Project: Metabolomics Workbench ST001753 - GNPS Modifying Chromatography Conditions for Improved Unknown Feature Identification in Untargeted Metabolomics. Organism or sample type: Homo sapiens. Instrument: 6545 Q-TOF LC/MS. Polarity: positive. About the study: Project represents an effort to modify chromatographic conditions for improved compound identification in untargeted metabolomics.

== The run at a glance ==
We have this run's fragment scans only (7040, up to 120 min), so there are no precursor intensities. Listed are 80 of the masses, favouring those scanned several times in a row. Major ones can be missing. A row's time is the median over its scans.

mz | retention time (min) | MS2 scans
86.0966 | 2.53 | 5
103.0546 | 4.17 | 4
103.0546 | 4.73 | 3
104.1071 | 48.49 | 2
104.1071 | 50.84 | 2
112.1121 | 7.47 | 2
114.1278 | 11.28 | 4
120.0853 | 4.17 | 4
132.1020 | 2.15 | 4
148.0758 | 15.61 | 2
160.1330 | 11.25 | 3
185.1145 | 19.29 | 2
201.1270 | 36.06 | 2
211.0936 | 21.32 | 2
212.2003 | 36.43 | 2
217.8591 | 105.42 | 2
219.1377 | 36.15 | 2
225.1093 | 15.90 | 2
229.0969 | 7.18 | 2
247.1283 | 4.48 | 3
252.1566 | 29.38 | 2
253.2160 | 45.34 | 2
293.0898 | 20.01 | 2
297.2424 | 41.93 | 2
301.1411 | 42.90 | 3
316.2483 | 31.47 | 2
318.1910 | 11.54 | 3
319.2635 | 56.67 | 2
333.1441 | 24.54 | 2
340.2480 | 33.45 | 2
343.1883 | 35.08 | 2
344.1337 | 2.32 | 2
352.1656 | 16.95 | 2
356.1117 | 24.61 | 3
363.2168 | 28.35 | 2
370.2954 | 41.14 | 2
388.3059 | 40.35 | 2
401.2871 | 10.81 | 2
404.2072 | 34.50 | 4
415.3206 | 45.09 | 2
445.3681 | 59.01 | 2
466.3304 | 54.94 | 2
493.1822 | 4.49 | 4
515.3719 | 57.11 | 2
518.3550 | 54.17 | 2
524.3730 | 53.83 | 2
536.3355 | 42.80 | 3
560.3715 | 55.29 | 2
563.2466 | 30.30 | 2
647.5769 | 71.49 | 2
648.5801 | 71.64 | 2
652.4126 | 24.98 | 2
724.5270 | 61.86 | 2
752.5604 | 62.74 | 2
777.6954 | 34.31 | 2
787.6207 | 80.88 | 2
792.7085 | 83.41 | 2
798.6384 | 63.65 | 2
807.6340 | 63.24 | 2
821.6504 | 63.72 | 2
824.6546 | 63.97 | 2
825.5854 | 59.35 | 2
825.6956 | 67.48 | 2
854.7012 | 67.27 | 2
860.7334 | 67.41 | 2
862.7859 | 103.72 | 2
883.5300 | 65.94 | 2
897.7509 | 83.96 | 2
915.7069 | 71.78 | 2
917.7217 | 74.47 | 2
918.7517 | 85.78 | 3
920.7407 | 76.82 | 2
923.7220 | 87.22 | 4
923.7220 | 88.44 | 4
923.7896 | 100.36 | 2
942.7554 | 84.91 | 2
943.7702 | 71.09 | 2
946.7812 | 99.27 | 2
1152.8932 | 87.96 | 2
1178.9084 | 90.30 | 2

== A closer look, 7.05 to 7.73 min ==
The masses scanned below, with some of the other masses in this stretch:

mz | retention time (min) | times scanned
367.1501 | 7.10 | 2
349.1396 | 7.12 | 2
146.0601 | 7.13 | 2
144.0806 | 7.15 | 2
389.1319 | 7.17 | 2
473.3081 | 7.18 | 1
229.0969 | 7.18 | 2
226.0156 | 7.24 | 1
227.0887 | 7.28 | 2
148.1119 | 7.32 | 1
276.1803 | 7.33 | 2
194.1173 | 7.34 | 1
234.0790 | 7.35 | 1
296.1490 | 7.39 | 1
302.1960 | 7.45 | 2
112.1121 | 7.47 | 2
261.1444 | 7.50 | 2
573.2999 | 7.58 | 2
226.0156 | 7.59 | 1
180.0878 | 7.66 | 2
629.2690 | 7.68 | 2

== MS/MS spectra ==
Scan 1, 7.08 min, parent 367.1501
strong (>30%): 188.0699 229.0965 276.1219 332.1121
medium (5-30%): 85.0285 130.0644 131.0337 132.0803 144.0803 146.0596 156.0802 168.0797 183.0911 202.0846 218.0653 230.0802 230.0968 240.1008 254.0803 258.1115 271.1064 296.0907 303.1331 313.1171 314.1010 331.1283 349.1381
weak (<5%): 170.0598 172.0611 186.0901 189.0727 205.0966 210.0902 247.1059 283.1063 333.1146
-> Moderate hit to 1-beta-D-Glucopyranosyl-L-tryptophan, NC(Cc1cn(C2OC(CO)C(O)C(O)C2O)c2ccccc12)C(=O)O; C17H22N2O7 as [M+H]+. The formula is firmer than the structure. Belongs to Nucleosides, nucleotides, and analogues > Nucleoside and nucleotide analogues.
Fragment ions:
- 332.1121: C17H18NO6+ loss of H2O + NH3
- 314.1010: C17H16NO5+ loss of 2 H2O + NH3
- 303.1331: C16H19N2O4+ loss of CH2O2 + H2O
- 276.1219: C15H18NO4+ loss of C2H5NO3
- 258.1115: C15H16NO3+
- 240.1008: C15H14NO2+
- 230.0802: C13H12NO3+
- 229.0965: C13H13N2O2+
- 218.0653: C8H12NO6+
- 210.0902: C14H12NO+
- 188.0699: C11H10NO2+
- 186.0901: C12H12NO+
- 183.0911: C12H11N2+
- 170.0598: C11H8NO+
- 168.0797: C12H10N+
- 156.0802: C11H10N+
- 146.0596: C9H8NO+
- 144.0803: C10H10N+
- 132.0803: C9H10N+
- 130.0644: C9H8N+
- 85.0285: C4H5O2+

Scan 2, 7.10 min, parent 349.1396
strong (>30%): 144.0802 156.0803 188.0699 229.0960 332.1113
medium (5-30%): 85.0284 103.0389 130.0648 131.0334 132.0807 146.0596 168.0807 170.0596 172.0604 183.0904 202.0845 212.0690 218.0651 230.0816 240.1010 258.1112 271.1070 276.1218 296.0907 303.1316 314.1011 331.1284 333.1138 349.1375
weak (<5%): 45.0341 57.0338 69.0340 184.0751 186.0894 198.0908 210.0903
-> Appears at about the same time as scan 1, and the two masses fit one molecule, C17H22N2O7, as [M+H]+ there and [M+H-H2O]+ here. That would make the ion C17H21N2O6+.
Fragment ions:
- 349.1375: C17H21N2O6+ precursor
- 332.1113: C17H18NO6+ loss of NH3
- 331.1284: C17H19N2O5+ loss of H2O
- 314.1011: C17H16NO5+ loss of H2O + NH3
- 296.0907: C17H14NO4+ loss of 2 H2O + NH3
- 276.1218: C15H18NO4+ loss of C2H3NO2
- 271.1070: C15H15N2O3+ loss of C2H6O3
- 258.1112: C15H16NO3+ loss of C2H5NO3
- 240.1010: C15H14NO2+
- 230.0816: C13H12NO3+
- 229.0960: C13H13N2O2+
- 218.0651: C8H12NO6+
- 210.0903: C14H12NO+
- 188.0699: C11H10NO2+
- 184.0751: C12H10NO+
- 183.0904: C12H11N2+
- 172.0604: C7H10NO4+
- 170.0596: C11H8NO+
- 168.0807: C12H10N+
- 156.0803: C11H10N+
- 146.0596: C9H8NO+
- 144.0802: C10H10N+
- 132.0807: C9H10N+
- 131.0334: C5H7O4+
- 130.0648: C9H8N+
- 103.0389: C4H7O3+
- 85.0284: C4H5O2+
- 69.0340: C4H5O+
- 57.0338: C3H5O+
- 45.0341: C2H5O+

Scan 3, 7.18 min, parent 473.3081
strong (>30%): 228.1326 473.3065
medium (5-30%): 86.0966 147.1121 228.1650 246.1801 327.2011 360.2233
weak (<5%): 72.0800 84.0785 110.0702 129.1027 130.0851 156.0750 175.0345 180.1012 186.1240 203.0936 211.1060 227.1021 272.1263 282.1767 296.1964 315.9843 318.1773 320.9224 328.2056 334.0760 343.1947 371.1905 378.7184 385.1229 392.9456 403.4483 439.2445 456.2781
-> Likely formula C21H40N6O6 ([M+H]+, ion C21H41N6O6+). (p = 0.96). Likely class: Polypeptides.
Chance of each structure for C21H40N6O6 [M+H]+:
- CCC(C)C(N)C(=O)NC(CC(N)=O)C(=O)NC(C(=O)NC(CCCCN)C(=O)O)C(C)C (in silico) (17%)
- other (83%)
Fragment ions:
- 473.3065: C21H41N6O6+ precursor
- 371.1905: C16H27N4O6+
- 360.2233: C15H30N5O5+
- 327.2011: C15H27N4O4+
- 318.1773: C12H24N5O5+
- 296.1964: C15H26N3O3+
- 282.1767: C9H24N5O5+
- 246.1801: C11H24N3O3+
- 228.1326: C8H16N6O2+•
- 227.1021: C10H15N2O4+
- 180.1012: C10H14NO2+
- 147.1121: C6H15N2O2+
- 130.0851: C6H12NO2+
- 129.1027: C6H13N2O+
- 110.0702: C5H8N3+
- 86.0966: C5H12N+
- 72.0800: C4H10N+

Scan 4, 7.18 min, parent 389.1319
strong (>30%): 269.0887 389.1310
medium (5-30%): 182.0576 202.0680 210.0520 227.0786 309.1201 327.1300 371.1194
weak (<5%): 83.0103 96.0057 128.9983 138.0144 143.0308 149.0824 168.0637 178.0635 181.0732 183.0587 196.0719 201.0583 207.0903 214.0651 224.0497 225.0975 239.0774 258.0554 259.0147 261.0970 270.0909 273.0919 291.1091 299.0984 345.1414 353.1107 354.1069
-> Comes out with scan 1, and together they fit one molecule, C17H22N2O7, as [M+H]+ there and [M+Na]+ here. So this ion is probably C17H22N2NaO7+.
Chance of each structure for C17H22N2O7 [M+Na]+:
- O=CC(NC(Cc1c[nH]c2ccccc12)C(=O)O)C(O)C(O)C(O)CO (in silico) (12%)
- O=C(O)C(CC1=C2C=CC=CC2N=C1)NCC1(O)OCC(O)C(O)C1O (10%)
- O=C(O)C(Cc1c[nH]c2ccccc12)NCC(=O)C(O)C(O)C(O)CO (3%)
- other (75%)
Fragment ions:
- 389.1310: C17H22N2NaO7+ precursor
- 371.1194: C17H20N2NaO6+ loss of H2O
- 345.1414: C16H22N2NaO5+ loss of CO2
- 327.1300: C16H20N2NaO4+ loss of CH2O3
- 309.1201: C16H18N2NaO3+ loss of CH4O4
- 299.0984: C14H16N2NaO4+ loss of C3H6O3
- 269.0887: C13H14N2NaO3+
- 227.0786: C11H12N2NaO2+
- 210.0520: C11H9NNaO2+
- 202.0680: C6H13NNaO5+
- 196.0719: C11H11NNaO+
- 182.0576: C10H9NNaO+
- 143.0308: C4H8NaO4+
- 96.0057: C2H3NNaO2+

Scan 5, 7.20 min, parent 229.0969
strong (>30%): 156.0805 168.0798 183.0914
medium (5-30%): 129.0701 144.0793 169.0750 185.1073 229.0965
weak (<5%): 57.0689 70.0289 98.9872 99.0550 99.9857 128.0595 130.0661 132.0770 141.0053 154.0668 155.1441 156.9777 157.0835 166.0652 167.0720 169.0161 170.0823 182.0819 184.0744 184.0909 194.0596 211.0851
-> Likely formula C13H12N2O2 ([M+H]+, ion C13H13N2O2+). (p = 0.95).
Chance of each structure for C13H12N2O2 [M+H]+:
- CC1=NC(C(=O)O)Cc2c1[nH]c1ccccc21 (28%)
- 1,2,3,4-tetrahydroazepino[4,5-b]indole-2-carboxylic acid, O=C(O)C1CC2=c3ccccc3=NC2=CCN1 (20%)
- 1,2,5,6-tetrahydroazepino[4,5-b]indole-5-carboxylic acid, O=C(O)C1C=NCCc2c1[nH]c1ccccc21 (5%)
- other (47%)
Fragment ions:
- 229.0965: C13H13N2O2+ precursor
- 185.1073: C12H13N2+ loss of CO2
- 183.0914: C12H11N2+ loss of CH2O2
- 169.0750: C11H9N2+ loss of C2H4O2
- 168.0798: C12H10N+ loss of CH3NO2
- 166.0652: C12H8N+ loss of CH5NO2
- 156.0805: C11H10N+ loss of C2H3NO2
- 129.0701: C10H9+

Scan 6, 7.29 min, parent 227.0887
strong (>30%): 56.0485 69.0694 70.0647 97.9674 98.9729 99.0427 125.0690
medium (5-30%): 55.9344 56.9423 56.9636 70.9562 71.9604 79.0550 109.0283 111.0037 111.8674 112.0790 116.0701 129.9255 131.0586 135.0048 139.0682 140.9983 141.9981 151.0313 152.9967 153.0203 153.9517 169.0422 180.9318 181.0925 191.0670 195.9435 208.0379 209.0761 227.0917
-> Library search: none. No confident formula. Neutral losses: 2 H2O to 191.0670. Low-mass fragments fit 116.0701 C5H10NO2+, 70.0647 C4H8N+, 69.0694 C5H9+. Commonly read as 70.0647 (proline immonium), though other structures fit.

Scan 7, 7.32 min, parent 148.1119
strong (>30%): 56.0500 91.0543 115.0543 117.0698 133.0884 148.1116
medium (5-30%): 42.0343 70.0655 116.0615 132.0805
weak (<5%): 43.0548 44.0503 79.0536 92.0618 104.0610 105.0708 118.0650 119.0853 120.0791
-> Ion formula C10H14N+; adduct and structure open. (p = 1.00).
Fragment ions:
- 148.1116: C10H14N+ precursor
- 132.0805: C9H10N+ loss of CH4
- 118.0650: C8H8N+ loss of C2H6
- 117.0698: C9H9+ loss of CH5N
- 91.0543: C7H7+ loss of C3H7N
- 70.0655: C4H8N+ loss of C6H6
- 56.0500: C3H6N+ loss of C7H8
- 42.0343: C2H4N+

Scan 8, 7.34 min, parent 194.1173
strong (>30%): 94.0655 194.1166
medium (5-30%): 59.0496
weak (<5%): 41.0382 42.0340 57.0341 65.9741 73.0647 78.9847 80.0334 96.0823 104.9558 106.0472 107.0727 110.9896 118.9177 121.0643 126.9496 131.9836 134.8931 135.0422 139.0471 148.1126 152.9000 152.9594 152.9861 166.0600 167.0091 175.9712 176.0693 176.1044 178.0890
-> Best ion formula, uncertain: C11H16NO2+. The call may need more than this one scan. (p = 0.83).
Fragment ions:
- 194.1166: C11H16NO2+ precursor
- 121.0643: C8H9O+ loss of C3H7NO
- 94.0655: C6H8N+
- 59.0496: C3H7O+

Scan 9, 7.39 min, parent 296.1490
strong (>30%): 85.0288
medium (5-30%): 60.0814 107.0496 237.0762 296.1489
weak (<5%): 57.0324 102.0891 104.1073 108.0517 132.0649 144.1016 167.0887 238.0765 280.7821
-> Ion formula C15H22NO5+; adduct and structure open. (p = 1.00). Likely class: Fatty Acyls.
Chance of each structure for C15H21NO5 [M+H]+:
- 4-hydroxyphenylacetoylcarnitine, C[N+](C)(C)CC(CC(=O)[O-])OC(=O)Cc1ccc(O)cc1 (28%)
- C[N+](C)(C)CC(CC(=O)[O-])OC(=O)Cc1cccc(O)c1 (in silico) (3%)
- other (69%)
Fragment ions:
- 296.1489: C15H22NO5+ precursor
- 237.0762: C12H13O5+ loss of C3H9N
- 107.0496: C7H7O+
- 85.0288: C4H5O2+
- 60.0814: C3H10N+

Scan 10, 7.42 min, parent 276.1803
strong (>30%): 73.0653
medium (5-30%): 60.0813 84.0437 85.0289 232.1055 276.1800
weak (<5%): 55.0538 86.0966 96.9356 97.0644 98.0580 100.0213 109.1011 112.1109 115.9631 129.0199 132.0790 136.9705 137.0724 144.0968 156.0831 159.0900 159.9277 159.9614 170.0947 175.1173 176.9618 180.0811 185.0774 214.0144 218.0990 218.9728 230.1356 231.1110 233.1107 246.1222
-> Ion formula C13H26NO5+; adduct and structure open. A better scan would help confirm this. (p = 0.95).
Fragment ions:
- 276.1800: C13H26NO5+ precursor
- 86.0966: C5H12N+
- 85.0289: C4H5O2+
- 84.0437: C4H6NO+
- 73.0653: C4H9O+
- 60.0813: C3H10N+

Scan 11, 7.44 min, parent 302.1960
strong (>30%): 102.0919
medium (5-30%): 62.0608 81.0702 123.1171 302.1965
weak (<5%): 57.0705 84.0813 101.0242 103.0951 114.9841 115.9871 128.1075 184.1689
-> Tentatively CC1(C)CC(OC(=O)CCC(=O)O)CC(C)(C)N1CCO (C15H27NO5, [M+H]+). (p = 0.65).
Chance of each structure for C15H27NO5 [M+H]+:
- CC1(C)CC(OC(=O)CCC(=O)O)CC(C)(C)N1CCO (65%)
- CC1(C)CC(O)CC(C)(C)N1CCOC(=O)CCC(=O)O (5%)
- CCON1C(C)(C)CC(OC(=O)CCC(=O)O)CC1(C)C (4%)
- CC(O)N1C(C)(C)CC(OC(=O)CCC(=O)O)CC1(C)C (3%)
- other (23%)
Fragment ions:
- 302.1965: C15H28NO5+ precursor
- 123.1171: C9H15+
- 102.0919: C5H12NO+
- 81.0702: C6H9+
- 62.0608: C2H8NO+

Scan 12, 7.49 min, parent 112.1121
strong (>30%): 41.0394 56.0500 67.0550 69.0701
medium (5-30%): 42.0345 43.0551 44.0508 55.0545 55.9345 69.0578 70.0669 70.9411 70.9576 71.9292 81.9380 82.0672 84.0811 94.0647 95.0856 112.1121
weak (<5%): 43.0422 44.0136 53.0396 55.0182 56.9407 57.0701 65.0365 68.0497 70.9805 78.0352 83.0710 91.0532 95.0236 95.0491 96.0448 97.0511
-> Ion formula C7H14N+; adduct and structure open. This ion alone may not settle the call. (p = 0.93).
Fragment ions:
- 112.1121: C7H14N+ precursor
- 95.0856: C7H11+ loss of NH3
- 84.0811: C5H10N+ loss of C2H4
- 69.0701: C5H9+ loss of C2H5N
- 67.0550: C5H7+ loss of C2H7N
- 56.0500: C3H6N+ loss of C4H8
- 55.0545: C4H7+ loss of C3H7N
- 43.0551: C3H7+ loss of C4H7N
- 42.0345: C2H4N+ loss of C5H10
- 41.0394: C3H5+ loss of C4H9N

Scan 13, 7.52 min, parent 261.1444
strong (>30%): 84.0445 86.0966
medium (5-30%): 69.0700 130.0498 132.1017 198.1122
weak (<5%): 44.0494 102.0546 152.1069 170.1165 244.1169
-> [M+H]+ of C11H20N2O5; a weak lead is 2-[[(4S)-4-amino-4-carboxybutanoyl]amino]hexanoic acid, CCCCC(NC(=O)CCC(N)C(=O)O)C(=O)O or something close to it. (p = 0.51). Likely class: Carboxylic acids and derivatives.
Fragment ions:
- 198.1122: C10H16NO3+ loss of CH5NO2
- 170.1165: C9H16NO2+ loss of C2H5NO3
- 132.1017: C6H14NO2+
- 130.0498: C5H8NO3+
- 86.0966: C5H12N+
- 84.0445: C4H6NO+
- 69.0700: C5H9+

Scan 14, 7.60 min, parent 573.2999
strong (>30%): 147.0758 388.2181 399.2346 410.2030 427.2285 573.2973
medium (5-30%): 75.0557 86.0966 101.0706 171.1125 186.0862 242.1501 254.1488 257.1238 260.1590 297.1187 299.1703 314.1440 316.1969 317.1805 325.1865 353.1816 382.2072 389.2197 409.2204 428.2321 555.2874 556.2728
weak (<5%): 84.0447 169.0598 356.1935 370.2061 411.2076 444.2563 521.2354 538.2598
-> [M+H]+ of C23H40N8O9; a weak lead is CCC(C)C(NC(=O)CNC(=O)C(N)CCC(N)=O)C(=O)NC(C)C(=O)NCC(=O)NC(CCC(N)=O)C(=O)O or something close to it. (p = 0.51). Likely class: Polypeptides.
Fragment ions:
- 573.2973: C23H41N8O9+ precursor
- 556.2728: C23H38N7O9+ loss of NH3
- 555.2874: C23H39N8O8+ loss of H2O
- 538.2598: C23H36N7O8+ loss of H2O + NH3
- 427.2285: C18H31N6O6+
- 410.2030: C18H28N5O6+
- 388.2181: C16H30N5O6+
- 317.1805: C13H25N4O5+
- 316.1969: C13H26N5O4+
- 260.1590: C11H22N3O4+
- 254.1488: C12H20N3O3+
- 242.1501: C11H20N3O3+
- 186.0862: C7H12N3O3+
- 171.1125: C8H15N2O2+
- 147.0758: C5H11N2O3+
- 101.0706: C4H9N2O+
- 86.0966: C5H12N+
- 84.0447: C4H6NO+
- 75.0557: C2H7N2O+

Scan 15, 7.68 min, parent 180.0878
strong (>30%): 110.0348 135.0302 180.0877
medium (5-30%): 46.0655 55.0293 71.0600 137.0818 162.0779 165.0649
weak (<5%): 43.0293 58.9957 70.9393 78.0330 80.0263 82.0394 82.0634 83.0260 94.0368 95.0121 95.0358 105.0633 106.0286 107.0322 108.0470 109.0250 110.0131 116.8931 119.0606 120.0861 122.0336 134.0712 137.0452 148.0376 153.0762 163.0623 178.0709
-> Tentatively CN(C)c1nc2nc[nH]c2c(=O)[nH]1 (C7H9N5O, [M+H]+). (p = 0.60). Likely class: Imidazopyrimidines.
Chance of each structure for C7H9N5O [M+H]+:
- CN(C)c1nc2nc[nH]c2c(=O)[nH]1 (60%)
- other (40%)
Fragment ions:
- 180.0877: C7H10N5O+ precursor
- 165.0649: C6H7N5O+•
- 162.0779: C7H8N5+ loss of H2O
- 137.0818: C6H9N4+ loss of HNCO
- 135.0302: C5H3N4O+ loss of C2H7N
- 110.0348: C4H4N3O+ loss of C3H6N2
- 78.0330: C5H4N+
- 71.0600: C3H7N2+
- 55.0293: C2H3N2+

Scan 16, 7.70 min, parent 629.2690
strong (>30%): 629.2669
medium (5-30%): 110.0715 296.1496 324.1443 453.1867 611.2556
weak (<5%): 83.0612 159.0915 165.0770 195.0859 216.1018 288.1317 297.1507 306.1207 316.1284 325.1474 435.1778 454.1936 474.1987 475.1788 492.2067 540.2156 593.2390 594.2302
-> Likely formula C28H36N8O9 ([M+H]+, ion C28H37N8O9+). (p = 0.99). Likely class: Polypeptides.
Chance of each structure for C28H36N8O9 [M+H]+:
- CC(NC(=O)C(CO)NC(=O)C(CCC(=O)O)NC(=O)C(Cc1c[nH]c2ccccc12)NC(=O)C(N)Cc1cnc[nH]1)C(=O)O (in silico) (22%)
- other (78%)
Fragment ions:
- 629.2669: C28H37N8O9+ precursor
- 611.2556: C28H35N8O8+ loss of H2O
- 492.2067: C22H30N5O8+
- 195.0859: C7H15O6+
- 165.0770: C7H9N4O+
- 159.0915: C10H11N2+
- 110.0715: C5H8N3+

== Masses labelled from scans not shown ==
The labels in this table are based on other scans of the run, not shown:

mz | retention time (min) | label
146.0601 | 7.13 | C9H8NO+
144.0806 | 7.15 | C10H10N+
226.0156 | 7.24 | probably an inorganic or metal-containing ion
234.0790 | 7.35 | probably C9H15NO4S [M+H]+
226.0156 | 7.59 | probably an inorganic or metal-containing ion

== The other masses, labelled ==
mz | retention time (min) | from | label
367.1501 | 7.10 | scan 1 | tentatively 1-beta-D-Glucopyranosyl-L-tryptophan or an isomer, C17H22N2O7 [M+H]+
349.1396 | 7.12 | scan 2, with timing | probably [M+H-H2O]+ of the molecule that gives 367.1501 (tentatively 1-beta-D-Glucopyranosyl-L-tryptophan or an isomer)
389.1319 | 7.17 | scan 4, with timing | probably [M+Na]+ of the molecule that gives 367.1501 (tentatively 1-beta-D-Glucopyranosyl-L-tryptophan or an isomer)
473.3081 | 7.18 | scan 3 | probably C21H40N6O6 [M+H]+
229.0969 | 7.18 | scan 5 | probably C13H12N2O2 [M+H]+
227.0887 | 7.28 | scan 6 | not assigned
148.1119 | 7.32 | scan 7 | C10H14N+
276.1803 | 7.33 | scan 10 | probably C13H26NO5+
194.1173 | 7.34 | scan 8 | tentatively C11H16NO2+
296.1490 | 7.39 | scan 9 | C15H22NO5+
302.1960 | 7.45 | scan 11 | tentatively CC1(C)CC(OC(=O)CCC(=O)O)CC(C)(C)N1CCO, C15H27NO5 [M+H]+, usually a lab contaminant
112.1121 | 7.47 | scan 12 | probably C7H14N+
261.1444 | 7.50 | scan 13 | tentatively 2-[[(4S)-4-amino-4-carboxybutanoyl]amino]hexanoic acid or an isomer, C11H20N2O5 [M+H]+
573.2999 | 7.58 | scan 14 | tentatively CCC(C)C(NC(=O)CNC(=O)C(N)CCC(N)=O)C(=O)NC(C)C(=O)NCC(=O)NC(CCC(N)=O)C(=O)O or an isomer, C23H40N8O9 [M+H]+
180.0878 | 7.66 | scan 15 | tentatively CN(C)c1nc2nc[nH]c2c(=O)[nH]1, C7H9N5O [M+H]+
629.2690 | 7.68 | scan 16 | probably C28H36N8O9 [M+H]+

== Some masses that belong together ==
- At 7.10 min, 3 masses probably come from one molecule, tentatively 1-beta-D-Glucopyranosyl-L-tryptophan or an isomer (C17H22N2O7): 367.1501 [M+H]+, 389.1319 [M+Na]+ and 349.1396 [M+H-H2O]+.